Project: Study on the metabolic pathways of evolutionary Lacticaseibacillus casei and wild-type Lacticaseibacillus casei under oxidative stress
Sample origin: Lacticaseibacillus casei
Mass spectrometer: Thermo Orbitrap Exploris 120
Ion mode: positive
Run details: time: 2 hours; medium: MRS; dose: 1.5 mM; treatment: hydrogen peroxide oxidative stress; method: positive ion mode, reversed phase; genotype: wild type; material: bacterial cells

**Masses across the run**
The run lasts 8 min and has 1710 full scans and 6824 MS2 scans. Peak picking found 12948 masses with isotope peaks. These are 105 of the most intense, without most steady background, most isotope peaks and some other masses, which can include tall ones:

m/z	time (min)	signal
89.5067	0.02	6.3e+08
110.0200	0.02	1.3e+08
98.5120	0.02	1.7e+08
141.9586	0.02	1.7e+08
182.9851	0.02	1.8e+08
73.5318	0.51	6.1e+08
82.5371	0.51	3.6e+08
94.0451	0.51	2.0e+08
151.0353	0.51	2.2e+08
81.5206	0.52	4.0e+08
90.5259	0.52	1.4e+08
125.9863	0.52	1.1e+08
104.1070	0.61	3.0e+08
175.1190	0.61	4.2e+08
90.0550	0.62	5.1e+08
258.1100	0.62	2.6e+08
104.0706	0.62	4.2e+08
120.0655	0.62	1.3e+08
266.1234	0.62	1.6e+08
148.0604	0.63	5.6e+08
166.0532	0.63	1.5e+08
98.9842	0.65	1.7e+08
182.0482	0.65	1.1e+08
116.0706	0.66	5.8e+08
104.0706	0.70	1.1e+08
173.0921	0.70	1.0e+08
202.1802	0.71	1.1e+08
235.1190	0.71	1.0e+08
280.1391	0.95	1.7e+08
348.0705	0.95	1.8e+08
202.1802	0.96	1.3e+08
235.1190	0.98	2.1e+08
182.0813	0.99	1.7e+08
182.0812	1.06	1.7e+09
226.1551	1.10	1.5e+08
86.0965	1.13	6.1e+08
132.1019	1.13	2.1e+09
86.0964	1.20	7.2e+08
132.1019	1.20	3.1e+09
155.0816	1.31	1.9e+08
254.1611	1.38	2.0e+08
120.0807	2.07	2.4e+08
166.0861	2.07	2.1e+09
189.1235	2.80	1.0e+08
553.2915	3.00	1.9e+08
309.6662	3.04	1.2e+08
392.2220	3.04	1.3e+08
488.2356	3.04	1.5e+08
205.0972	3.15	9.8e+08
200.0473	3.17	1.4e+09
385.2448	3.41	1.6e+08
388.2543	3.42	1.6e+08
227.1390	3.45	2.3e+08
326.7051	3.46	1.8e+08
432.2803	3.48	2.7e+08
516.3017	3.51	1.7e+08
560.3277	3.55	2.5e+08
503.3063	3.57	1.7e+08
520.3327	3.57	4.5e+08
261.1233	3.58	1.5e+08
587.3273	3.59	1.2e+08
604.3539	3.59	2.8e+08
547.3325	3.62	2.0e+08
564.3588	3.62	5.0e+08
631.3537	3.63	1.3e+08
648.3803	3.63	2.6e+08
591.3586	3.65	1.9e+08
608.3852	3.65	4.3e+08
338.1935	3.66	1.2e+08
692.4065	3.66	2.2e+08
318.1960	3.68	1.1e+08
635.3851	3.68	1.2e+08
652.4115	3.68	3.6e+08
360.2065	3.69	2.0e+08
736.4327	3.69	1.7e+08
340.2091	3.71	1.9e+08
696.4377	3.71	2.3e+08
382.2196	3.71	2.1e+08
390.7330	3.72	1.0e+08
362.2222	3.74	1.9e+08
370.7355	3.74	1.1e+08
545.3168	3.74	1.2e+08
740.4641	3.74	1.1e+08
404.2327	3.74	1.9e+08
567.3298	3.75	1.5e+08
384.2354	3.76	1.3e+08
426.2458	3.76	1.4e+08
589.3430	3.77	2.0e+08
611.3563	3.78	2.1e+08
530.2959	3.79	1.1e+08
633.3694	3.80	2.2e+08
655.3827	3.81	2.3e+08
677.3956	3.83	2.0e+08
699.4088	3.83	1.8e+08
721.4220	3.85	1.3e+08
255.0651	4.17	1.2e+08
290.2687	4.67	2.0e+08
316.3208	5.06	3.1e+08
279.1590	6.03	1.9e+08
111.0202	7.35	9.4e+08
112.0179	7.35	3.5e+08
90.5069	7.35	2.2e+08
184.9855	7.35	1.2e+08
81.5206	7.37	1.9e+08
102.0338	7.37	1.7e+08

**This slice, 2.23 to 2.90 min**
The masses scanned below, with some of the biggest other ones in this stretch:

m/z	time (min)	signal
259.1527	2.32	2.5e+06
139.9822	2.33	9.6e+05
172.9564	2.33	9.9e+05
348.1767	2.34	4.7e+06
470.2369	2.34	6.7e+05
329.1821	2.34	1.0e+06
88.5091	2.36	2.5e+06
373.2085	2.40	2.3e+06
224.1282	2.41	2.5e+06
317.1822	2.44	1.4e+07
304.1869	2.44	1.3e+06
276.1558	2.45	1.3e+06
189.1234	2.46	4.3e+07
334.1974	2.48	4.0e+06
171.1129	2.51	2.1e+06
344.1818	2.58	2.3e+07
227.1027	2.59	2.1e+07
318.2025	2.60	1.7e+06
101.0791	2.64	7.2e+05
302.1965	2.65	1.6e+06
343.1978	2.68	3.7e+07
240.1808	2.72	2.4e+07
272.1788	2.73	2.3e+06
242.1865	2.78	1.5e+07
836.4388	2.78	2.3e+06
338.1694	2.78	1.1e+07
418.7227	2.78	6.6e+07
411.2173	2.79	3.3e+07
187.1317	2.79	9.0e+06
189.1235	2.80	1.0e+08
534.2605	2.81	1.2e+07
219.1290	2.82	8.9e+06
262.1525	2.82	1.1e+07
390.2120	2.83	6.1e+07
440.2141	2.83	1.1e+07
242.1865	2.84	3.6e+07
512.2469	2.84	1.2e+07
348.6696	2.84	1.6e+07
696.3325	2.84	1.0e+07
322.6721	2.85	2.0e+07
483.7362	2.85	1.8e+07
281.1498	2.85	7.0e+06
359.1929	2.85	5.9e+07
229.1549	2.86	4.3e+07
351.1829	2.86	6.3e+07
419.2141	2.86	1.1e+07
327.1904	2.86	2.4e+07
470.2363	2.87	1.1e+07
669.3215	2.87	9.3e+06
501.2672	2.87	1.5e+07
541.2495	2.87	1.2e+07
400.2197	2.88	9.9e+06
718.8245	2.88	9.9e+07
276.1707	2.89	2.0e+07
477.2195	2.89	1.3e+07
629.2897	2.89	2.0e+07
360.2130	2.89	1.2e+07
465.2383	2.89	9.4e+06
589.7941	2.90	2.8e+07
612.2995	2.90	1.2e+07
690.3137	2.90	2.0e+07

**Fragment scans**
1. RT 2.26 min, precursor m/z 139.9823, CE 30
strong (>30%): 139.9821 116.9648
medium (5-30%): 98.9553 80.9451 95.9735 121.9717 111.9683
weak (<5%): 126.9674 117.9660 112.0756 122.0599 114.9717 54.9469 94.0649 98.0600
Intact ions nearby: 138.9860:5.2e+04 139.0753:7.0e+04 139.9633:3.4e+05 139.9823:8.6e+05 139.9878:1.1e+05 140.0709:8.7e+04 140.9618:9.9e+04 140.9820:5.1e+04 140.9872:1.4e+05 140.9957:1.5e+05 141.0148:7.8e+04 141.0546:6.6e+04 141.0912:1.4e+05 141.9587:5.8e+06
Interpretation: Reads as inorganic or metal-containing ion. (p = 0.80)

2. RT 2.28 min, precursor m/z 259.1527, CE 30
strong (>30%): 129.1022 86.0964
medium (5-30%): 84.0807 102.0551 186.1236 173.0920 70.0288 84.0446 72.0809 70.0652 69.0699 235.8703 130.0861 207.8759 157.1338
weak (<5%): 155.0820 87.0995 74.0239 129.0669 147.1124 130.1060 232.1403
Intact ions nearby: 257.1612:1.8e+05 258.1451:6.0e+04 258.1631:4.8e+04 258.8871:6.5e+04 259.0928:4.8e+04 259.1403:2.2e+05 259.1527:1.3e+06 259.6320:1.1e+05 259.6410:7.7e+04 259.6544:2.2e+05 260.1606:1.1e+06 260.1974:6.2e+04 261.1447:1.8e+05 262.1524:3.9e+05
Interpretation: Low-mass fragments fit 157.1338 C8H17N2O+, 129.1022 C6H13N2O+, 86.0964 C5H12N+, 84.0807 C5H10N+, 84.0446 C4H6NO+, 72.0809 C4H10N+, 70.0652 C4H8N+, 70.0288 C3H4NO+, 69.0699 C5H9+. Possible markers: 86.0964 (leucine or isoleucine immonium), 84.0807 (lysine or pipecolate immonium).

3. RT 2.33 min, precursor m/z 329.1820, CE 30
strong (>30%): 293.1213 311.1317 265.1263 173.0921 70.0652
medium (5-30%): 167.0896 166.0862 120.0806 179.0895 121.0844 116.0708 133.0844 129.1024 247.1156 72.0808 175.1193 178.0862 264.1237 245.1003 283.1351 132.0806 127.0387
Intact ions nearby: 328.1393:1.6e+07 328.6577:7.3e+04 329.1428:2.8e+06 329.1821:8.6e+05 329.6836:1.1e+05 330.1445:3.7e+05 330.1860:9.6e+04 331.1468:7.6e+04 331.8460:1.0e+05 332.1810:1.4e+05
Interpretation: Ion C14H25N4O5+, likely [M+H]+ of C14H24N4O5; structure open. (p = 0.78) The spectrum may be mixed.
Peaks:
70.0652 = C4H8N+
72.0808 = C4H10N+
116.0708 = C5H10NO2+
120.0806 = C8H10N+
127.0387 = C6H7O3+
129.1024 = C6H13N2O+
132.0806 = C9H10N+
166.0862 = C9H12NO2+
173.0921 = C7H13N2O3+
175.1193 = C6H15N4O2+
178.0862 = C10H12NO2+

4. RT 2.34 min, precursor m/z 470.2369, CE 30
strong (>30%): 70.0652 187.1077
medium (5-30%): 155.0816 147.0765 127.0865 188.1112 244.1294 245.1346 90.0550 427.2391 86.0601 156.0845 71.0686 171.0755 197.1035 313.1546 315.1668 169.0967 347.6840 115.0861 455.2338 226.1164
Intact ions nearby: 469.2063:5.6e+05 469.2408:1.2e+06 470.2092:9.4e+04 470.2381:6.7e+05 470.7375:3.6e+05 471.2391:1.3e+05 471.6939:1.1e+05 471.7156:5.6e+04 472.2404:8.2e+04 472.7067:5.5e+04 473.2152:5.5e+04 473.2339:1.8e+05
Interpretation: Low-mass fragments fit 169.0967 C8H13N2O2+, 155.0816 C7H11N2O2+, 147.0765 C5H11N2O3+, 127.0865 C6H11N2O+, 115.0861 C5H11N2O+, 90.0550 C3H8NO2+, 86.0601 C4H8NO+, 70.0652 C4H8N+. Possible markers: 70.0652 (proline immonium).

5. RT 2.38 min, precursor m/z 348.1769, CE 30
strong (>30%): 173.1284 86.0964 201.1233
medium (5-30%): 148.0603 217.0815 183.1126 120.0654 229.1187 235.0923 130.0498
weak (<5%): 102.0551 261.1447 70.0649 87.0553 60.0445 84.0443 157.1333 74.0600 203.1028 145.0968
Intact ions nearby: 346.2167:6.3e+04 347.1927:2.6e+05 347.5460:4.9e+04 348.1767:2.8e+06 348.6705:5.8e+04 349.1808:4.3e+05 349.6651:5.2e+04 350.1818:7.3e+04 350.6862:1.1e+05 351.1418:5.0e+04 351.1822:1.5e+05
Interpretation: Ion C14H26N3O7+, likely [M+H]+ of C14H25N3O7; structure open. (p = 1.00). Class: Polypeptides.
Ranked candidates for C14H25N3O7 [M+H]+:
Leu-Ser-Glu, CC(C)CC(N)C(=O)NC(CO)C(=O)NC(CCC(=O)O)C(=O)O (0.17)
none of these (0.83)
Peaks:
86.0964 = C5H12N+
102.0551 = C4H8NO2+
120.0654 = C4H10NO3+
130.0498 = C5H8NO3+
148.0603 = C5H10NO4+
173.1284 = C8H17N2O2+
183.1126 = C9H15N2O2+
201.1233 = C9H17N2O3+
217.0815 = C8H13N2O5+
229.1187 = C10H17N2O4+
235.0923 = C8H15N2O6+

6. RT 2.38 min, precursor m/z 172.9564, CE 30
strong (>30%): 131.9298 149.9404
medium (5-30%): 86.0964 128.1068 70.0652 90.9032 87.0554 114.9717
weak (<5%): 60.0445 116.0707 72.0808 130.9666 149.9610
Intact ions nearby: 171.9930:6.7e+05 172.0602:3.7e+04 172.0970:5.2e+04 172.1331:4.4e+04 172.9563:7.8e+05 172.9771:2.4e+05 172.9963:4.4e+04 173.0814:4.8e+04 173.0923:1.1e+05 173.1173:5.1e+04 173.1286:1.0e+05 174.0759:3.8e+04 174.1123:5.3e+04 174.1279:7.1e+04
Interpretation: Reads as inorganic or metal-containing ion. (p = 0.80)

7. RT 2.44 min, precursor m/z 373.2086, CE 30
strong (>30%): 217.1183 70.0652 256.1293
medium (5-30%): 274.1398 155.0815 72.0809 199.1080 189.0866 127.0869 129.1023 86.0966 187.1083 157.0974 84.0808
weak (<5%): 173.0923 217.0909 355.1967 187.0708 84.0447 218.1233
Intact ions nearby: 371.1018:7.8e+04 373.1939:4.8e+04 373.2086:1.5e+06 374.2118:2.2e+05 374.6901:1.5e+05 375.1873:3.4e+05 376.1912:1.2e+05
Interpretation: Ion C16H29N4O6+, likely [M+H]+ of C16H28N4O6; structure open. (p = 1.00). Class: Polypeptides.
Ranked candidates for C16H28N4O6 [M+H]+:
CC(C)C(N)C(=O)NCC(=O)N1CCCC1C(=O)NC(C(=O)O)C(C)O (in silico) (0.16)
none of these (0.84)
Peaks:
70.0652 = C4H8N+
72.0809 = C4H10N+
84.0808 = C5H10N+
86.0966 = C5H12N+
127.0869 = C6H11N2O+
129.1023 = C6H13N2O+
155.0815 = C7H11N2O2+
157.0974 = C7H13N2O2+
187.1083 = C8H15N2O3+
189.0866 = C7H13N2O4+
199.1080 = C9H15N2O3+
217.1183 = C9H17N2O4+
256.1293 = C11H18N3O4+
274.1398 = C11H20N3O5+

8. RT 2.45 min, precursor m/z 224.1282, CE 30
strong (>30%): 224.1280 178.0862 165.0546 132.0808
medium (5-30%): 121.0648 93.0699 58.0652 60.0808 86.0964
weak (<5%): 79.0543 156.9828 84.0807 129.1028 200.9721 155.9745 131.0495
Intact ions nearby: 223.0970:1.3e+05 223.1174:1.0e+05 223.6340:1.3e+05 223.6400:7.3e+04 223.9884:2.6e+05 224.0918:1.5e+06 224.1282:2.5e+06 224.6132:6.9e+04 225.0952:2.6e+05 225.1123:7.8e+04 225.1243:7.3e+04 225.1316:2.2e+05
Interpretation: The ion is C12H18NO3+. (p = 0.97).
Peaks:
58.0652 = C3H8N+
60.0808 = C3H10N+
79.0543 = C6H7+
86.0964 = C5H12N+
93.0699 = C7H9+
121.0648 = C8H9O+
132.0808 = C9H10N+
165.0546 = C9H9O3+
178.0862 = C10H12NO2+
224.1280 = C12H18NO3+ (precursor)

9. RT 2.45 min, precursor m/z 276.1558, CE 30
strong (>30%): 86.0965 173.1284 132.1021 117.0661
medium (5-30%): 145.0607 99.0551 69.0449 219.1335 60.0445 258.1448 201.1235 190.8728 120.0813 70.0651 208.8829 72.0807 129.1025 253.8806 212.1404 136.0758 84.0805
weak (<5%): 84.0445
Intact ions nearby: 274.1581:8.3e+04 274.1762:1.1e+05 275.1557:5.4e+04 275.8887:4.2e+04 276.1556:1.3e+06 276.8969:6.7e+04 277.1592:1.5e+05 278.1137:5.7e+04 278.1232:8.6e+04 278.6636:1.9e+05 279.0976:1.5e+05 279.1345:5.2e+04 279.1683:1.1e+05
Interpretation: Ion C11H22N3O5+, likely [M+H]+ of C11H21N3O5; structure open. (p = 0.97). Class: Carboxylic acids and derivatives.
Ranked candidates for C11H21N3O5 [M+H]+:
Gly-Ser-Leu, CC(C)CC(NC(=O)C(CO)NC(=O)CN)C(=O)O (0.41)
Gly-Ser-Ile, CCC(C)C(NC(=O)C(CO)NC(=O)CN)C(=O)O (0.06)
none of these (0.53)
Peaks:
60.0445 = C2H6NO+
69.0449 = C3H5N2+
70.0651 = C4H8N+
72.0807 = C4H10N+
84.0445 = C4H6NO+
84.0805 = C5H10N+
86.0965 = C5H12N+
99.0551 = C4H7N2O+
117.0661 = C4H9N2O2+
120.0813 = C8H10N+
129.1025 = C6H13N2O+
132.1021 = C6H14NO2+
136.0758 = C8H10NO+
145.0607 = C5H9N2O3+
173.1284 = C8H17N2O2+
201.1235 = C9H17N2O3+
219.1335 = C9H19N2O4+
258.1448 = C11H20N3O4+

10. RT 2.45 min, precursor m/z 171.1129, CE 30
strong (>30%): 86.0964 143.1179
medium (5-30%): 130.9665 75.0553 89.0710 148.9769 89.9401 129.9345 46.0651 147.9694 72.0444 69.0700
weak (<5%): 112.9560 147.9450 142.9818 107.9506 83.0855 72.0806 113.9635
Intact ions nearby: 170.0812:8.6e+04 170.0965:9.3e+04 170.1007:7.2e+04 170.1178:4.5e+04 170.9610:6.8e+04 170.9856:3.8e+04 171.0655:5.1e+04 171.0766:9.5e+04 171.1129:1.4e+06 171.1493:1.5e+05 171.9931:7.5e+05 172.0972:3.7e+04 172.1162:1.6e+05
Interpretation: The ion is C8H15N2O2+. (p = 1.00).
Peaks:
46.0651 = C2H8N+
69.0700 = C5H9+
72.0444 = C3H6NO+
75.0553 = C2H7N2O+
86.0964 = C5H12N+
89.0710 = C3H9N2O+
143.1179 = C7H15N2O+

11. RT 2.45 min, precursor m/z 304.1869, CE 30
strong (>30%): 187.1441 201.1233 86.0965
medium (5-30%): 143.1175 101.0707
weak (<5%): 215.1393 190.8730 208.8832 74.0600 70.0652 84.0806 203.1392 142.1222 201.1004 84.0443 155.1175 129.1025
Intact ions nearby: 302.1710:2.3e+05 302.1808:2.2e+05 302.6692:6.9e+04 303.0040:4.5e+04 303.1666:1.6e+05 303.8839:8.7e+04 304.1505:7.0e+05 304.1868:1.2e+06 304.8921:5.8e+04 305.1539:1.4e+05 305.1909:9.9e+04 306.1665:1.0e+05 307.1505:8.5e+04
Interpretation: Ion C13H26N3O5+, likely [M+H]+ of C13H25N3O5; structure open. (p = 1.00). Class: Polypeptides.
Ranked candidates for C13H25N3O5 [M+H]+:
Thr-Leu-Ala, CC(C)CC(NC(=O)C(N)C(C)O)C(=O)NC(C)C(=O)O (0.06)
Thr-Ile-Ala, CCC(C)C(NC(=O)C(N)C(C)O)C(=O)NC(C)C(=O)O (0.04)
none of these (0.90)
Peaks:
86.0965 = C5H12N+
101.0707 = C4H9N2O+
143.1175 = C7H15N2O+
187.1441 = C9H19N2O2+
201.1233 = C9H17N2O3+
215.1393 = C10H19N2O3+

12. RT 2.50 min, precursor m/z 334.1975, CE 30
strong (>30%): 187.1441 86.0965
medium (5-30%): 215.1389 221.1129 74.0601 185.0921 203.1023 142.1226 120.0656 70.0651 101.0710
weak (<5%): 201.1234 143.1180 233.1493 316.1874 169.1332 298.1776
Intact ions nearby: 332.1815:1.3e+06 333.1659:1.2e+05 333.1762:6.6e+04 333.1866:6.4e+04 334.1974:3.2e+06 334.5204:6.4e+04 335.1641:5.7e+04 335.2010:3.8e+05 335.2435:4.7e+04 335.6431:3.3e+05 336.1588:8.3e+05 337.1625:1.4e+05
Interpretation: [M+H]+ of C14H27N3O6; a weak lead is Thr-Thr-Ile, CCC(C)C(NC(=O)C(NC(=O)C(N)C(C)O)C(C)O)C(=O)O or something close to it. (p = 0.51). Class: Polypeptides.
Peaks:
70.0651 = C4H8N+
74.0601 = C3H8NO+
86.0965 = C5H12N+
101.0710 = C4H9N2O+
120.0656 = C4H10NO3+
142.1226 = C8H16NO+
185.0921 = C8H13N2O3+
187.1441 = C9H19N2O2+
203.1023 = C8H15N2O4+
215.1389 = C10H19N2O3+
221.1129 = C8H17N2O5+

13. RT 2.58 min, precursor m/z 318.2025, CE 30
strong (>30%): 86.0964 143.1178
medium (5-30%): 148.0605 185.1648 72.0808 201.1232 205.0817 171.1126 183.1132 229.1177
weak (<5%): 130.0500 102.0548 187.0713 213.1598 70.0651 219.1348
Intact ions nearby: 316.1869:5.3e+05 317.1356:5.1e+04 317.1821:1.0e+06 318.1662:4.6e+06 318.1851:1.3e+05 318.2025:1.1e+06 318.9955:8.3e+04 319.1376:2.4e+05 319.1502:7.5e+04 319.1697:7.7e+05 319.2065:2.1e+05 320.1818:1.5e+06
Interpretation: [M+H]+ of C14H27N3O5; a weak lead is Ile-Ser-Val, CCC(C)C(N)C(=O)NC(CO)C(=O)NC(C(=O)O)C(C)C or something close to it. (p = 0.50) Class: Polypeptides. The spectrum may be mixed.
Peaks:
72.0808 = C4H10N+
86.0964 = C5H12N+
130.0500 = C5H8NO3+
143.1178 = C7H15N2O+
148.0605 = C5H10NO4+
171.1126 = C8H15N2O2+
183.1132 = C9H15N2O2+
185.1648 = C10H21N2O+
201.1232 = C9H17N2O3+
205.0817 = C7H13N2O5+
229.1177 = C10H17N2O4+

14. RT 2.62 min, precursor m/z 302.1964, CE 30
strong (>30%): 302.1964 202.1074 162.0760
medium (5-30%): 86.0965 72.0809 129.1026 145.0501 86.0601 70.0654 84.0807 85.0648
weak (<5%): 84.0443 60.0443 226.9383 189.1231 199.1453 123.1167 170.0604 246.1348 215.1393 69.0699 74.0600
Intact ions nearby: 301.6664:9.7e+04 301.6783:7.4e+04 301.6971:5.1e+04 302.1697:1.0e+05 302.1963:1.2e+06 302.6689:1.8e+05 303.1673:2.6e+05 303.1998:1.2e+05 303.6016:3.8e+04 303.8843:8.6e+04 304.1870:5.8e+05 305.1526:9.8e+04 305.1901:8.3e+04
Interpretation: Tentatively CC1(C)CC(O)CC(C)(C)N1CCOC(=O)CCC(=O)O (C15H27NO5, [M+H]+). (p = 0.70).
Ranked candidates for C15H27NO5 [M+H]+:
CC1(C)CC(O)CC(C)(C)N1CCOC(=O)CCC(=O)O (0.70)
none of these (0.30)
Peaks:
60.0443 = C2H6NO+
70.0654 = C4H8N+
72.0809 = C4H10N+
84.0443 = C4H6NO+
84.0807 = C5H10N+
85.0648 = C5H9O+
86.0601 = C4H8NO+
86.0965 = C5H12N+
145.0501 = C6H9O4+
162.0760 = C6H12NO4+
202.1074 = C9H16NO4+
302.1964 = C15H28NO5+ (precursor)

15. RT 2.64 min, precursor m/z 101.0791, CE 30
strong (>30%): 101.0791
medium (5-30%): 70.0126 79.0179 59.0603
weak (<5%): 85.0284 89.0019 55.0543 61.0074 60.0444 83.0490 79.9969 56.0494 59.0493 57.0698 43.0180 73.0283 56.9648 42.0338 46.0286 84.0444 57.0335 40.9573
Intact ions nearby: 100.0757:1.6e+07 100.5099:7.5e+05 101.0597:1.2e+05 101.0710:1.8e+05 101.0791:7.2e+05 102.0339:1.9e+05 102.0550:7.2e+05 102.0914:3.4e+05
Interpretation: No annotation. The spectrum may be mixed.

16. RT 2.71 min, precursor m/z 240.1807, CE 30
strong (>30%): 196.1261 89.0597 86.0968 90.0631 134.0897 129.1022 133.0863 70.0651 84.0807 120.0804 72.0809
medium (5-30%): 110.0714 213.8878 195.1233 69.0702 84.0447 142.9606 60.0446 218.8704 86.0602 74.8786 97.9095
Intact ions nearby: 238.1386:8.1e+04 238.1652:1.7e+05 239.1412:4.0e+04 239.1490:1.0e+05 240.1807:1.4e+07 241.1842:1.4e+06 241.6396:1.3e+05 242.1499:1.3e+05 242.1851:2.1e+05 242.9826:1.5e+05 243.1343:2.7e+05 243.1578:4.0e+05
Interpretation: The ion is C10H26NO5+. (p = 0.95). Class: Organooxygen compounds. This scan alone may not settle the call.
Peaks:
69.0702 = C5H9+
89.0597 = C4H9O2+
195.1233 = C8H19O5+

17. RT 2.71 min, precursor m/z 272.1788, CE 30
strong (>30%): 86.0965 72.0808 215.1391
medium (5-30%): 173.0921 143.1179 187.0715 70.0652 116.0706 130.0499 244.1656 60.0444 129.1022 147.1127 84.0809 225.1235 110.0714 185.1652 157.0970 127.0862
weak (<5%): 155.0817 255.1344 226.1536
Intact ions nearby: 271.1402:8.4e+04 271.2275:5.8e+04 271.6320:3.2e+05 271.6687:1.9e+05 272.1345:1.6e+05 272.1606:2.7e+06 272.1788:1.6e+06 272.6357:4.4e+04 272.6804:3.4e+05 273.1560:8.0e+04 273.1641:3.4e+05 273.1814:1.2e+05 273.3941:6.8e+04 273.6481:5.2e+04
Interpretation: Low-mass fragments fit 143.1179 C7H15N2O+, 129.1022 C6H13N2O+, 127.0862 C6H11N2O+, 110.0714 C5H8N3+, 86.0965 C5H12N+, 84.0809 C5H10N+, 72.0808 C4H10N+, 70.0652 C4H8N+, 60.0444 C2H6NO+. Possible markers: 86.0965 (leucine or isoleucine immonium), 70.0652 (proline immonium). The spectrum may be mixed.

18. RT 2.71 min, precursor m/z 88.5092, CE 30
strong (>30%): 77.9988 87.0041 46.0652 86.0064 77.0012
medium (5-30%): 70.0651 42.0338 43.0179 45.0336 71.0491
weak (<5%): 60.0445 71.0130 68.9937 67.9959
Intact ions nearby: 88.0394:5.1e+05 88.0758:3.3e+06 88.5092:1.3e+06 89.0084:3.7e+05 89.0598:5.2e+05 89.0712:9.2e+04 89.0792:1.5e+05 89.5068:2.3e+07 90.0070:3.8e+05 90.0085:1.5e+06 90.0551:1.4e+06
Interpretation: Unknown. The spectrum may be mixed.

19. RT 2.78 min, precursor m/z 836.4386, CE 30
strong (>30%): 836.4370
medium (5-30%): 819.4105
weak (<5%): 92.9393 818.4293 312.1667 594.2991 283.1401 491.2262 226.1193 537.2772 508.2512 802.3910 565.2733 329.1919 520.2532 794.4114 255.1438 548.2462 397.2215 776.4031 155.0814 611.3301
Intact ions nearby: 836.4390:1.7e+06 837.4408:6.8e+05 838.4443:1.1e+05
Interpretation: Tentative composition C35H58N13O11+. The call may need more than this one scan. (p = 0.63).
Ranked candidates for C35H57N13O11 [M+H]+:
CC(NC(=O)C1CCCN1C(=O)CN)C(=O)NCC(=O)N1CCCC1C(=O)NC(CCC(N)=O)C(=O)NCC(=O)N1CCCC1C(=O)NC(CCCN=C(N)N)C(=O)O (0.22)
none of these (0.78)
Peaks:
155.0814 = C7H11N2O2+
226.1193 = C10H16N3O3+
255.1438 = C10H23O7+
283.1401 = C12H19N4O4+
312.1667 = C13H22N5O4+
329.1919 = C12H29N2O8+
548.2462 = C24H34N7O8+
565.2733 = C24H37N8O8+
594.2991 = C25H40N9O8+
776.4031 = C34H54N11O10+
819.4105 = C35H55N12O11+
836.4370 = C35H58N13O11+ (precursor)

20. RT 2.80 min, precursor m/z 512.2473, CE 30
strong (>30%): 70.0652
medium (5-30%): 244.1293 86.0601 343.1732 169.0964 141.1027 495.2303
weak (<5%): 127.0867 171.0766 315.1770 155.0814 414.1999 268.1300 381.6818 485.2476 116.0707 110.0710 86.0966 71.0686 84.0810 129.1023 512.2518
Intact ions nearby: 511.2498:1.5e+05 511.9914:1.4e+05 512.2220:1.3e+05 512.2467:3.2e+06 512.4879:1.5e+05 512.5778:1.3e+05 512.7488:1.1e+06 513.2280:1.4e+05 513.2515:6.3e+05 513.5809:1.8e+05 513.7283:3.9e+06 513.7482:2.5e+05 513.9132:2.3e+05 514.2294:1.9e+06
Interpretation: Low-mass fragments fit 86.0601 C4H8NO+, 70.0652 C4H8N+. Possible markers: 70.0652 (proline immonium).

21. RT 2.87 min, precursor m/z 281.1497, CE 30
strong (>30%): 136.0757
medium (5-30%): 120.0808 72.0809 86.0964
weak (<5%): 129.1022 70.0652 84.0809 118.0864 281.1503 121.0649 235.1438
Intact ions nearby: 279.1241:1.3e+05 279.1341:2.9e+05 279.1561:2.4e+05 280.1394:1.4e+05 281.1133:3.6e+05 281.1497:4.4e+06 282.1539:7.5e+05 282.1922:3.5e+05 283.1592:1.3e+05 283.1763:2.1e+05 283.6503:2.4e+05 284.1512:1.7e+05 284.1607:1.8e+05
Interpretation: Ion C14H21N2O4+, likely [M+H]+ of C14H20N2O4; structure open. (p = 0.94). Class: Carboxylic acids and derivatives.
Ranked candidates for C14H20N2O4 [M+H]+:
Val-Tyr, CC(C)C(N)C(=O)NC(Cc1ccc(O)cc1)C(=O)O (0.13)
2-(5-aminopentanoylamino)-3-(4-hydroxyphenyl)propanoic acid, NCCCCC(=O)NC(Cc1ccc(O)cc1)C(=O)O (0.09)
Tyrosyl-Valine, CC(C)C(NC(=O)C(N)Cc1ccc(O)cc1)C(=O)O (0.06)
none of these (0.72)
Peaks:
72.0809 = C4H10N+
86.0964 = C5H12N+
120.0808 = C8H10N+
129.1022 = C6H13N2O+
136.0757 = C8H10NO+
281.1503 = C14H21N2O4+ (precursor)

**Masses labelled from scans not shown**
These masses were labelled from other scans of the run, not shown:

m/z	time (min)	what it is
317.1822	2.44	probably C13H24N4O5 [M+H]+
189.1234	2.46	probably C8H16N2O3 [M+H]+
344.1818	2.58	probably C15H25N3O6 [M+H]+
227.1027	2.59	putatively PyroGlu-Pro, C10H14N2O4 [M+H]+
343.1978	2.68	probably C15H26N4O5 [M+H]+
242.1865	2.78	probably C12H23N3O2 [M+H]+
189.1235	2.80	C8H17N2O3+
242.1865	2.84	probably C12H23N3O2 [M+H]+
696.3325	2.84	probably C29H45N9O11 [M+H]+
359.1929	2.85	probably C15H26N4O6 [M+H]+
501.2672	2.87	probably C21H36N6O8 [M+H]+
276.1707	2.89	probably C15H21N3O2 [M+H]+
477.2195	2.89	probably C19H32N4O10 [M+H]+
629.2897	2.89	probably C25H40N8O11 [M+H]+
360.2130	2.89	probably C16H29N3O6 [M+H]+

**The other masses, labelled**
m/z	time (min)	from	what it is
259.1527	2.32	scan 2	unassigned
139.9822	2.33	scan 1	probably an inorganic or metal-containing ion
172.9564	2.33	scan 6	probably an inorganic or metal-containing ion
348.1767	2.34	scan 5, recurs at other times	probably C14H25N3O7 [M+H]+ (perhaps background, or a peak's tail)
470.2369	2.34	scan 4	unassigned
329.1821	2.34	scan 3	probably C14H24N4O5 [M+H]+ (the spectrum may be mixed)
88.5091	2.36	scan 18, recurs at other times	unassigned (perhaps background, or a peak's tail)
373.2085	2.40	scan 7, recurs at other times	probably C16H28N4O6 [M+H]+ (perhaps background, or a peak's tail)
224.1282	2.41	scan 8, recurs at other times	C12H18NO3+ (perhaps background, or a peak's tail)
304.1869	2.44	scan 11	probably C13H25N3O5 [M+H]+
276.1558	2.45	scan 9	probably C11H21N3O5 [M+H]+
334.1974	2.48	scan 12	tentatively Thr-Thr-Ile or an isomer, C14H27N3O6 [M+H]+
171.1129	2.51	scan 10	C8H15N2O2+
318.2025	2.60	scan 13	tentatively Ile-Ser-Val or an isomer, C14H27N3O5 [M+H]+ (the spectrum may be mixed)
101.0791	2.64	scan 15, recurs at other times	unassigned (perhaps background, or a peak's tail)
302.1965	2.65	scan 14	tentatively CC1(C)CC(O)CC(C)(C)N1CCOC(=O)CCC(=O)O, C15H27NO5 [M+H]+, usually a lab contaminant
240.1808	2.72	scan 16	probably C10H26NO5+
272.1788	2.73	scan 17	unassigned
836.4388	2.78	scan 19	tentatively C35H58N13O11+
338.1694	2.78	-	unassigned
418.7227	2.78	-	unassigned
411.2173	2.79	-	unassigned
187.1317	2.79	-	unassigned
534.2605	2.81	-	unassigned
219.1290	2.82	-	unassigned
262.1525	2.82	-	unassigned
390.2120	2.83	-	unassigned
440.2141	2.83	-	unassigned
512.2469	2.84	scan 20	unassigned
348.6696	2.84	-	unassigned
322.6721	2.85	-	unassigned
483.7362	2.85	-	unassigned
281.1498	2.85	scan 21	probably C14H20N2O4 [M+H]+
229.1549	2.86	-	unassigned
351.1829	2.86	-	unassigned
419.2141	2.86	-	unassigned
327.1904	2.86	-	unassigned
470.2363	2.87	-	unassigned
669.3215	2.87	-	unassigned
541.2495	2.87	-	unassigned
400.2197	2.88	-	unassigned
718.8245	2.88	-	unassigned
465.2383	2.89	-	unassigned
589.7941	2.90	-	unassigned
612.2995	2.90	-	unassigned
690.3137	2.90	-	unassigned